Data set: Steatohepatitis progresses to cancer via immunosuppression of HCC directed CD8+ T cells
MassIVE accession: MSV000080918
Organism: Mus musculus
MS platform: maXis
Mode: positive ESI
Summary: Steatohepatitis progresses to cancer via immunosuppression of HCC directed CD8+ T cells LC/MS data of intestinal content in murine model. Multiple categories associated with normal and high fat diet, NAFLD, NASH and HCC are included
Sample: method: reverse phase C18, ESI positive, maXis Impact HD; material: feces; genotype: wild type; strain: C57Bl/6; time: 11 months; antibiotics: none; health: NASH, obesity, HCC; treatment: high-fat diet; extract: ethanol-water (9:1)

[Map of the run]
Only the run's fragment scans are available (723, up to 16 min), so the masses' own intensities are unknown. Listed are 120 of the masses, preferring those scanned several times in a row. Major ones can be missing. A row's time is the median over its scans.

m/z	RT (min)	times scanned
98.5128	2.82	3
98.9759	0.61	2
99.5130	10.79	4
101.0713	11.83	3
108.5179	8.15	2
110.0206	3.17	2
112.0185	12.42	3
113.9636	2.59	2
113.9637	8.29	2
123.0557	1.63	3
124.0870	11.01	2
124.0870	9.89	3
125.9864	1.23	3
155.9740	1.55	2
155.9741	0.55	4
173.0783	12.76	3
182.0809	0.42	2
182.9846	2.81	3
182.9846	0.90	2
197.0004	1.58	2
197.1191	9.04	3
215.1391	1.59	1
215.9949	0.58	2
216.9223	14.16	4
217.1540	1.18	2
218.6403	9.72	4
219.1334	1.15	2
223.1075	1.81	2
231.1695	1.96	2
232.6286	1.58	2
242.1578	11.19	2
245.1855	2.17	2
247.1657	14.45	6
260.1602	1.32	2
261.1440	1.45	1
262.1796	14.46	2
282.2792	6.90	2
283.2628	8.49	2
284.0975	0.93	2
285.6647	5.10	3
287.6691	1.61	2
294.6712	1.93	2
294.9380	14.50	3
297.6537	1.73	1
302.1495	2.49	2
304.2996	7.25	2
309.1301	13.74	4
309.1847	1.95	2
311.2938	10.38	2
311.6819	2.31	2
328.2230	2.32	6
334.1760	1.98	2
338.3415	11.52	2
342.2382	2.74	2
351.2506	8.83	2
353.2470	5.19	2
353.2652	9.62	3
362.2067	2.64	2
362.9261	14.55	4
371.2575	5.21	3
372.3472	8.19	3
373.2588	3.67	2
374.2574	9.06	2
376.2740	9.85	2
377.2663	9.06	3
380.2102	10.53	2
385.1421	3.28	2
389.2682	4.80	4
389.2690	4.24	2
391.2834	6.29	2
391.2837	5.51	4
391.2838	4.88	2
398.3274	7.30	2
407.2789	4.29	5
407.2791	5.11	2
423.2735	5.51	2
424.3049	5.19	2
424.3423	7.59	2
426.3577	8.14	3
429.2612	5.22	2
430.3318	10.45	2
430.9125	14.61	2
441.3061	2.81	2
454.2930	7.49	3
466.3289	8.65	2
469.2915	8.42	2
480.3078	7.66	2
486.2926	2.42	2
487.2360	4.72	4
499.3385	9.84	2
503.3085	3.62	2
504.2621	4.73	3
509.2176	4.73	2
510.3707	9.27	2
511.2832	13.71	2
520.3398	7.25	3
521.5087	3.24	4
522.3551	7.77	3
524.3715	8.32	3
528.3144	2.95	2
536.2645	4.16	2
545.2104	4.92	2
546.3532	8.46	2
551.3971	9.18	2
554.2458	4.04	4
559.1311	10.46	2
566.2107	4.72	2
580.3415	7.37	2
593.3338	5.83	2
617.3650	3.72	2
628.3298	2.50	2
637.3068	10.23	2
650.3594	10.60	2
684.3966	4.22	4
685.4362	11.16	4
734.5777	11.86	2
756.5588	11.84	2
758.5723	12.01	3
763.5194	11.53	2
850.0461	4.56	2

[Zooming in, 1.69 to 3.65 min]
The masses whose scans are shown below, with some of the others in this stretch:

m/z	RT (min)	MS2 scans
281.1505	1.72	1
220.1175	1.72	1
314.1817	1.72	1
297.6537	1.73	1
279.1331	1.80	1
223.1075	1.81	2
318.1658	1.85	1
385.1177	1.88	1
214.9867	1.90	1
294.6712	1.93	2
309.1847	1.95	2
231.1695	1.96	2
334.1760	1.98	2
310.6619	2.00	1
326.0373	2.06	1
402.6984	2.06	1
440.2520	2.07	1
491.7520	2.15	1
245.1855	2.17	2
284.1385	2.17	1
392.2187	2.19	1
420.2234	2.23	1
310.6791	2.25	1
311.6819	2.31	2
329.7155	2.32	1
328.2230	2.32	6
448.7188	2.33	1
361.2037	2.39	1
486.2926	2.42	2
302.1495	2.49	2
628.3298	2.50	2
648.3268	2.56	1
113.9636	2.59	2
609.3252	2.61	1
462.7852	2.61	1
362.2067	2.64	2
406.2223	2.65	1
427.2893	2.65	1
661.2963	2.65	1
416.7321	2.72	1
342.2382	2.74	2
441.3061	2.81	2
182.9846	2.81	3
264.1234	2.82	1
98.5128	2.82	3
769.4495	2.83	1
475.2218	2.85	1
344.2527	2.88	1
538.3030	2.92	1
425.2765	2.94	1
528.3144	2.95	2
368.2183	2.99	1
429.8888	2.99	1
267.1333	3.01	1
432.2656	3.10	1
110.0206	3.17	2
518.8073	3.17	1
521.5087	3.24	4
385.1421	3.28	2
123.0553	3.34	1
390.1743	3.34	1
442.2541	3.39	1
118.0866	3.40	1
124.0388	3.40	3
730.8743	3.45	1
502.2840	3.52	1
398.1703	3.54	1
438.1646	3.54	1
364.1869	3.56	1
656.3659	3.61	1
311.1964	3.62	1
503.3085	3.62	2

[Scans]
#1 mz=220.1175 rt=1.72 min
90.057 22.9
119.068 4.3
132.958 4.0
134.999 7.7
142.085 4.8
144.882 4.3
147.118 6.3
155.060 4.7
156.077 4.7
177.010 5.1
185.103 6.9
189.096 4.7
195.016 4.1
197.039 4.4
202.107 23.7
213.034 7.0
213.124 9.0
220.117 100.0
Likely formula C9H17NO5 ([M+H]+, ion C9H18NO5+).

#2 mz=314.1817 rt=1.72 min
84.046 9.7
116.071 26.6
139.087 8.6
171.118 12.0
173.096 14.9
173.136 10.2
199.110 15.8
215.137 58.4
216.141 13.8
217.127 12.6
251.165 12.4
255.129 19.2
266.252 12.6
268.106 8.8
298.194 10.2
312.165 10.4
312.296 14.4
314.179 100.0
Low-mass fragments fit 116.071 C5H10NO2+, 84.046 C4H6NO+. Commonly read as 84.046 (glutamate or glutamine fragment), though other structures fit.

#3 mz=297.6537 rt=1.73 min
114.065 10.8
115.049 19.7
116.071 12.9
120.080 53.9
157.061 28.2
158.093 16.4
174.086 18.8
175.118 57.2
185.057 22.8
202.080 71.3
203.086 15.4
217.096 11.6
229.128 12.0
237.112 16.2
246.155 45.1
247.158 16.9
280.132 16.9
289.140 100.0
Unassigned.

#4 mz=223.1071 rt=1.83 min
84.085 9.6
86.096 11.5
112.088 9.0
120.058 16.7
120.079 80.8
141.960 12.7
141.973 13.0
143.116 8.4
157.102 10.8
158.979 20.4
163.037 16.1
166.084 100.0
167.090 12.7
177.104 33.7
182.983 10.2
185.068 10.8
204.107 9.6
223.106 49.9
Ion formula C11H15N2O3+; adduct and structure open.

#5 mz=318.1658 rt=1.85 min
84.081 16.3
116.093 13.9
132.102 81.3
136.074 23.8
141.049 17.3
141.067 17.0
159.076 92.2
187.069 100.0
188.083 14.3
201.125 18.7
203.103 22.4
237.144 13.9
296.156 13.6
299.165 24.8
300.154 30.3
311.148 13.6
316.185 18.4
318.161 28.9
Likely formula C13H23N3O6 ([M+H]+, ion C13H24N3O6+). This scan alone may not settle the call.
Annotated peaks: 300.154 C13H22N3O5+ loss of H2O; 237.144 C9H21N2O5+ loss of C4H3NO; 203.103 C8H15N2O4+; 187.069 C7H11N2O4+; 159.076 C6H11N2O3+; 141.067 C6H9N2O2+; 141.049 C2H9N2O5+; 136.074 C8H10NO+; 132.102 C6H14NO2+; 84.081 C5H10N+

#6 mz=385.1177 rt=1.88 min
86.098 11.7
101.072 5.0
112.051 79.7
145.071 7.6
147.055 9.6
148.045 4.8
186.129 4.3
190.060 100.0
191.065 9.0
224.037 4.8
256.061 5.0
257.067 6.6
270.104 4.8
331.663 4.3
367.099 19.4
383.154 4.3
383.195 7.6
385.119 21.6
Tentatively S-N6-succinyladenosine, O=C(O)CC(Nc1ncnc2c1ncn2C1OC(CO)C(O)C1O)C(=O)O (C14H17N5O8, [M+H]+). What was isolated is the M+1 isotope of that ion.

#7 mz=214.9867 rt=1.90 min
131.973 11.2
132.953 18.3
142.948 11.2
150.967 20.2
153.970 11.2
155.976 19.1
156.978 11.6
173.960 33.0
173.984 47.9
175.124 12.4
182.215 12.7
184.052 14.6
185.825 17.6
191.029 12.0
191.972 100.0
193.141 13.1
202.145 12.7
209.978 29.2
Likely inorganic or metal-containing ion. This scan alone may not settle the call.

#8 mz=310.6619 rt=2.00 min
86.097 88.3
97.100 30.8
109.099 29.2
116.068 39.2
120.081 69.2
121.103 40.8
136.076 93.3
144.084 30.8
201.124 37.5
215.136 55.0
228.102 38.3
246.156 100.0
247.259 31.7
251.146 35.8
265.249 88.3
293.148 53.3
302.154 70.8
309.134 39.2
Low-mass fragments fit 97.100 C7H13+, 86.097 C5H12N+. Commonly read as 86.097 (leucine or isoleucine immonium), though other structures fit.

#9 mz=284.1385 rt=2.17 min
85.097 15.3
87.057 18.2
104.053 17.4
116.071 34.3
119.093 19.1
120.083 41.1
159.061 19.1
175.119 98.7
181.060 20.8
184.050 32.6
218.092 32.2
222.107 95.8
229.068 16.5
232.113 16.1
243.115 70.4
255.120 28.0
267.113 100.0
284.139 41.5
Best ion formula, uncertain: C16H18N3O2+. This scan alone may not settle the call. Much of the strong signal is not assigned to this ion.

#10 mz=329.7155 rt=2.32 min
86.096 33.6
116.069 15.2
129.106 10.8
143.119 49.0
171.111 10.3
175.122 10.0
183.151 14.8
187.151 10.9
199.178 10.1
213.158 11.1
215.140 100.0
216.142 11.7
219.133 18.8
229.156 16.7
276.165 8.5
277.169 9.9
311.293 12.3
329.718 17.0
Low-mass fragments fit 116.069 C5H10NO2+, 86.096 C5H12N+. Commonly read as 86.096 (leucine or isoleucine immonium), though other structures fit.

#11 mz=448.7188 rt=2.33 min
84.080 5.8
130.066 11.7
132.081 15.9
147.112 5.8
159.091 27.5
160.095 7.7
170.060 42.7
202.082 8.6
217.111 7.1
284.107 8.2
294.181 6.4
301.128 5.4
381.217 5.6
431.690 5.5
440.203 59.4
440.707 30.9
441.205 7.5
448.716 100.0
Low-mass fragments fit 132.081 C9H10N+, 84.080 C5H10N+.

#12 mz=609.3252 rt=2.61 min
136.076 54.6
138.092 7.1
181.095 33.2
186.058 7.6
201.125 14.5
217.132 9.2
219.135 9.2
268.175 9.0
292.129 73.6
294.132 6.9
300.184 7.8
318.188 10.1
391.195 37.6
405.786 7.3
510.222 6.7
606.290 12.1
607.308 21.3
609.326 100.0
Likely formula C28H44N6O9 ([M+H]+, ion C28H45N6O9+). This scan alone may not settle the call.
Annotated peaks: 609.326 C28H45N6O9+ precursor; 510.222 C22H32N5O9+ loss of C6H13N; 300.184 C16H22N5O+; 292.129 C14H18N3O4+; 201.125 C9H17N2O3+; 138.092 C8H12NO+; 136.076 C8H10NO+
Possible structures for C28H44N6O9 [M+H]+ (probability): 0.08 CC(C)C(NC(=O)C(NC(=O)C(NC(=O)C(CCC(N)=O)NC(=O)C(N)Cc1ccc(O)cc1)C(C)C)C(C)O)C(=O)O (in silico); 0.03 CC(C)C(NC(=O)C(CCC(N)=O)NC(=O)C(N)Cc1ccc(O)cc1)C(=O)NC(C(=O)NC(C(=O)O)C(C)O)C(C)C (in silico); 0.89 something else

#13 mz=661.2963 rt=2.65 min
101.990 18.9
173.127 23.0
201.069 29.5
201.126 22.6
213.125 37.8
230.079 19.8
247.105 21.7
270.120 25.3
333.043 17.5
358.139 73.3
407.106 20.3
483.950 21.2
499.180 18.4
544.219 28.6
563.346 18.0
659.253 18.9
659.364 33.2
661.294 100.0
No annotation.

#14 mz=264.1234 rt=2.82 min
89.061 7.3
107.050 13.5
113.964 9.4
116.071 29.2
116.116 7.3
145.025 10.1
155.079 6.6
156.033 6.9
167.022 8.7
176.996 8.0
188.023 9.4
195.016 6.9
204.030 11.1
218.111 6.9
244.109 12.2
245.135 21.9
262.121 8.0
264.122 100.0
Likely formula C14H17NO4 ([M+H]+, ion C14H18NO4+).

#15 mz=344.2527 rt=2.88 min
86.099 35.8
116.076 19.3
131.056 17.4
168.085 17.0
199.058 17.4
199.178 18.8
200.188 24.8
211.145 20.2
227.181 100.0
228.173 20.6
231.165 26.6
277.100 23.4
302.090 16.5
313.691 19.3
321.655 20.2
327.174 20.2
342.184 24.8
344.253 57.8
Best ion formula, uncertain: C17H34N3O4+. This scan alone may not settle the call. Much of the strong signal is not assigned to this ion.

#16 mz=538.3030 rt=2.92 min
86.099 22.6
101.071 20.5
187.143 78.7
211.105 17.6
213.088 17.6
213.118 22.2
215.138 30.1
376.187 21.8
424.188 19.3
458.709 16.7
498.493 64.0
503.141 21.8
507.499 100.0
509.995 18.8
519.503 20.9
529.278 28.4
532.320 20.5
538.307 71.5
Low-mass fragments fit 101.071 C4H9N2O+.

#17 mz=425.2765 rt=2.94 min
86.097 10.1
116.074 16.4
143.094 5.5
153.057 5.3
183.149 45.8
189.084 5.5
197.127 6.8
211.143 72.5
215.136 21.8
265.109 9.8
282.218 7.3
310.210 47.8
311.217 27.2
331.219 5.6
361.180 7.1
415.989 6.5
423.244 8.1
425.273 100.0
Best ion formula, uncertain: C21H37N4O5+. This scan alone may not settle the call.
Annotated peaks: 425.273 C21H37N4O5+ precursor; 331.219 C16H31N2O5+ loss of C5H6N2; 310.210 C16H28N3O3+; 282.218 C15H28N3O2+; 265.109 C14H17O5+; 211.143 C11H19N2O2+; 197.127 C10H17N2O2+; 183.149 C10H19N2O+; 86.097 C5H12N+

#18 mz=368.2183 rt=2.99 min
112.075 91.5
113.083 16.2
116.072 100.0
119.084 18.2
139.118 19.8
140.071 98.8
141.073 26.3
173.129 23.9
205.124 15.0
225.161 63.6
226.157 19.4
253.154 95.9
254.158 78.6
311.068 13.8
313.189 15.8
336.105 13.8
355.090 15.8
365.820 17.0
Low-mass fragments fit 116.072 C5H10NO2+. Formula candidates: C18H30N3O5+, score 0.11.

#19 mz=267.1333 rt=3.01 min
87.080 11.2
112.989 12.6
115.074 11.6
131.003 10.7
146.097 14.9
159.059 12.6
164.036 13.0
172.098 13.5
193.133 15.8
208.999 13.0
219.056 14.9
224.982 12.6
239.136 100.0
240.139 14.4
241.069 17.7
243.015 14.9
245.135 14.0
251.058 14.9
Mass differences fit C2H2O3 to 193.133. Low-mass fragments fit 146.097 C10H12N+.

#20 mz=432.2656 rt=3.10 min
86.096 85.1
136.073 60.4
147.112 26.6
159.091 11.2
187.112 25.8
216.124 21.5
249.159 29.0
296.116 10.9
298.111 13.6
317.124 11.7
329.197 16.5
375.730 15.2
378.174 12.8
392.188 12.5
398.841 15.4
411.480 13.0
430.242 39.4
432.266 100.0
Low-mass fragments fit 86.096 C5H12N+. Commonly read as 86.096 (leucine or isoleucine immonium), though other structures fit.

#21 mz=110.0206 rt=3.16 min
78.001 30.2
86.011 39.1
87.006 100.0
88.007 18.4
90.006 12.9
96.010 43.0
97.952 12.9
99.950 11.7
No confident match or formula.

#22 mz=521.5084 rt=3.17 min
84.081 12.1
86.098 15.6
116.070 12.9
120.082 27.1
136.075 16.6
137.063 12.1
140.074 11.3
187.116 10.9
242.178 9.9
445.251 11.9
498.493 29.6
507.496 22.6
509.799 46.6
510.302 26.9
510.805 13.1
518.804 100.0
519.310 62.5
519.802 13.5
Low-mass fragments fit 116.070 C5H10NO2+, 86.098 C5H12N+, 84.081 C5H10N+. Commonly read as 86.098 (leucine or isoleucine immonium), though other structures fit.

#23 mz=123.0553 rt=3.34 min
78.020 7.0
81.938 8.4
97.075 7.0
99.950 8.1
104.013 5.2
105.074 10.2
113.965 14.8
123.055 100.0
Best ion formula, uncertain: C6H7N2O+. This scan alone may not settle the call.

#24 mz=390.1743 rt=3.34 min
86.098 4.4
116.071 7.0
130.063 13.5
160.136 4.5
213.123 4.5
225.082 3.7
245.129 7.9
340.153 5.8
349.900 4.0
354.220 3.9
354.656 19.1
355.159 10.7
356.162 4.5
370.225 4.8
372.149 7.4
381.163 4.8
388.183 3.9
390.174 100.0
Low-mass fragments fit 116.071 C5H10NO2+.

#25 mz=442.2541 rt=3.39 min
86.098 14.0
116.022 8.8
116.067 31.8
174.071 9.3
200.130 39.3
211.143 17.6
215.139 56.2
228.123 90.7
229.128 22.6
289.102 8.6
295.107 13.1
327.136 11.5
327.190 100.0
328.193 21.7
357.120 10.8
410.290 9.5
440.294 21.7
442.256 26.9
[M+H]+ of C21H35N3O7; a weak lead is COC(=O)CCC(=O)NC(CC(C)C)C(=O)NC(C(=O)N1CCCC1C(=O)O)C(C)C or something close to it. Likely class: Carboxylic acids and derivatives.
Annotated peaks: 442.256 C21H36N3O7+ precursor; 327.190 C16H27N2O5+; 289.102 C11H17N2O7+; 228.123 C11H18NO4+; 215.139 C10H19N2O3+; 211.143 C11H19N2O2+; 200.130 C10H18NO3+
Possible structures for C21H35N3O7 [M+H]+ (probability): 0.11 COC(=O)CCC(=O)NC(CC(C)C)C(=O)NC(C(=O)N1CCCC1C(=O)O)C(C)C; 0.03 CC(C)CC(NC(=O)CCCC(=O)O)C(=O)NC(C(=O)N1CCCC1C(=O)O)C(C)C (in silico); 0.86 something else

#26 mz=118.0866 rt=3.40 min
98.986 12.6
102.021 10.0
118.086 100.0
Best ion formula, uncertain: C5H12NO2+. This scan alone may not settle the call.

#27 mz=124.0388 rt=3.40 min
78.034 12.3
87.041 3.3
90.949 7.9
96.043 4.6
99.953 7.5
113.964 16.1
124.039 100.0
Best ion formula, uncertain: C6H6NO2+. This scan alone may not settle the call.

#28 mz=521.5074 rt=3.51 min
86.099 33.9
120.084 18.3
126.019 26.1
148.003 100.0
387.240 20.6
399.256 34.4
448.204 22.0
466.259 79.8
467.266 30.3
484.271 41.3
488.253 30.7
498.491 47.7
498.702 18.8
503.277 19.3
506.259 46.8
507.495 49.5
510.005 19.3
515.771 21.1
Low-mass fragments fit 126.019 C5H4NO3+.

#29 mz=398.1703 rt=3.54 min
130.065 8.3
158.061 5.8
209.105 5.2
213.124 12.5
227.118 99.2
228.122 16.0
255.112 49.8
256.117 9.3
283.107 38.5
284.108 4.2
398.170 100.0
Likely formula C21H23N3O5 ([M+H]+, ion C21H24N3O5+).
Annotated peaks: 398.170 C21H24N3O5+ precursor; 283.107 C16H15N2O3+; 255.112 C15H15N2O2+; 227.118 C14H15N2O+; 213.124 C10H17N2O3+; 158.061 C10H8NO+; 130.065 C9H8N+
Possible structures for C21H23N3O5 [M+H]+ (probability): 0.21 O=C(Cc1c[nH]c2ccccc12)C(=O)N1CCCC1C(=O)N1CCCC1C(=O)O (in silico); 0.79 something else

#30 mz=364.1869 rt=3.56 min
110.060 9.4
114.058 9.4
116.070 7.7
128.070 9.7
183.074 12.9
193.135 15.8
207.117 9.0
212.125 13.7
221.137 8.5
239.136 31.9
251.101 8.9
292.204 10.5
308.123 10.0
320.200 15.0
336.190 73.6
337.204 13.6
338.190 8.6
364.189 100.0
Best ion formula, uncertain: C18H26N3O5+. This scan alone may not settle the call.
Annotated peaks: 364.189 C18H26N3O5+ precursor; 336.190 C17H26N3O4+ loss of CO; 320.200 C17H26N3O3+ loss of CO2; 308.123 C14H18N3O5+ loss of C4H8; 292.204 C16H26N3O2+ loss of C2O3; 251.101 C12H15N2O4+; 239.136 C12H19N2O3+; 212.125 C6H18N3O5+; 207.117 C16H15+; 193.135 C11H17N2O+; 128.070 C6H10NO2+; 116.070 C5H10NO2+; 110.060 C6H8NO+

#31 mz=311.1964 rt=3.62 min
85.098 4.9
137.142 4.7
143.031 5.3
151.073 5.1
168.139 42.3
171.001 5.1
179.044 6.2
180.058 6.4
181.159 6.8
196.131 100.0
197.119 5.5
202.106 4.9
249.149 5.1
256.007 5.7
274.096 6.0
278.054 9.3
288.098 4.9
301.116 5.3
Likely formula C16H26N2O4 ([M+H]+, ion C16H27N2O4+). This scan alone may not settle the call.
Annotated peaks: 249.149 C15H21O3+ loss of CH6N2O; 202.106 C9H16NO4+; 196.131 C11H18NO2+; 181.159 C12H21O+; 168.139 C10H18NO+

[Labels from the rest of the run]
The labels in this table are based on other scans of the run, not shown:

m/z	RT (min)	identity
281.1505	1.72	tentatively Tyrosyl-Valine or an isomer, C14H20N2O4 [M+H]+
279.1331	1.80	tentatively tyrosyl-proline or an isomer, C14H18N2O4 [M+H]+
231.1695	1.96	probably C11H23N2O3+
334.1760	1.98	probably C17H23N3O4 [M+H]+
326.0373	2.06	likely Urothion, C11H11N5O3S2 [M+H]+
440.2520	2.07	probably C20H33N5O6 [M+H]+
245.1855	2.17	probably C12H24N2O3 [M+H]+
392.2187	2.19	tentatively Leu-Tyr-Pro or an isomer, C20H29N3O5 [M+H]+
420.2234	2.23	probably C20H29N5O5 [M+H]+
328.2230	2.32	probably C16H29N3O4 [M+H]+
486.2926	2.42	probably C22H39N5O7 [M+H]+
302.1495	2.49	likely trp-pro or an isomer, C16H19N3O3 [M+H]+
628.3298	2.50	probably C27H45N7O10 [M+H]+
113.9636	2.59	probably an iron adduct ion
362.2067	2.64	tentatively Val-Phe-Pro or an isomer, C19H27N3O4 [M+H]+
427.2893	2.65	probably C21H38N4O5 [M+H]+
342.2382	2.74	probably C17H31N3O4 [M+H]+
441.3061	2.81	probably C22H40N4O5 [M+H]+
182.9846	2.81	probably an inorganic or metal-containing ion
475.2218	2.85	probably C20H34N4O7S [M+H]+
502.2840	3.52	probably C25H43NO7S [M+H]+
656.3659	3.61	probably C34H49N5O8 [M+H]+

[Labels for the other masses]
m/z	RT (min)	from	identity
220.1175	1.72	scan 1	probably C9H17NO5 [M+H]+
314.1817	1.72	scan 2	unknown
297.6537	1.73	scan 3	unknown
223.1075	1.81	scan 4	probably C11H15N2O3+
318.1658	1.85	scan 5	probably C13H23N3O6 [M+H]+
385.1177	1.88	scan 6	perhaps an isotope peak of C14H18N5O8+
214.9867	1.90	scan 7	probably an inorganic or metal-containing ion
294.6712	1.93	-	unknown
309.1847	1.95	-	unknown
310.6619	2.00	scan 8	unknown
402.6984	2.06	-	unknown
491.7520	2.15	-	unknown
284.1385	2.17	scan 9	tentatively C16H18N3O2+ (the spectrum may be mixed)
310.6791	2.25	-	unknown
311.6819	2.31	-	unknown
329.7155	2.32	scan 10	unknown
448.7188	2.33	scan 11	unknown
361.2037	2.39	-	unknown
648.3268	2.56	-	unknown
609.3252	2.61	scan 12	probably C28H44N6O9 [M+H]+
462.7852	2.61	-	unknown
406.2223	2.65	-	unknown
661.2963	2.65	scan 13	unknown
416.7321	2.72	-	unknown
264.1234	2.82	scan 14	probably C14H17NO4 [M+H]+
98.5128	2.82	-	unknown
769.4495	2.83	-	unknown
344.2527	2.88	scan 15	tentatively C17H34N3O4+ (the spectrum may be mixed)
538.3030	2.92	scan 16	unknown
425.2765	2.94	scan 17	tentatively C21H37N4O5+
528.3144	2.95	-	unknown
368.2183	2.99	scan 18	unknown
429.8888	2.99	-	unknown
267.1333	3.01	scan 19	unknown
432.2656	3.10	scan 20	unknown
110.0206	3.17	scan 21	unknown
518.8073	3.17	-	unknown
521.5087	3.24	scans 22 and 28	unknown
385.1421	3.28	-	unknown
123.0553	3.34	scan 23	tentatively C6H7N2O+
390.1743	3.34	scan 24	unknown
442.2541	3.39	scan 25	tentatively COC(=O)CCC(=O)NC(CC(C)C)C(=O)NC(C(=O)N1CCCC1C(=O)O)C(C)C or an isomer, C21H35N3O7 [M+H]+
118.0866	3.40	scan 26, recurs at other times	tentatively C5H12NO2+ (perhaps background, or a peak's tail)
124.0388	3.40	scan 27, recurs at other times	tentatively C6H6NO2+ (perhaps background, or a peak's tail)
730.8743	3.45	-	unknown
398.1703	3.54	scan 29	probably C21H23N3O5 [M+H]+
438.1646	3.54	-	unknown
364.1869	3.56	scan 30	tentatively C18H26N3O5+
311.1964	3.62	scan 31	probably C16H26N2O4 [M+H]+
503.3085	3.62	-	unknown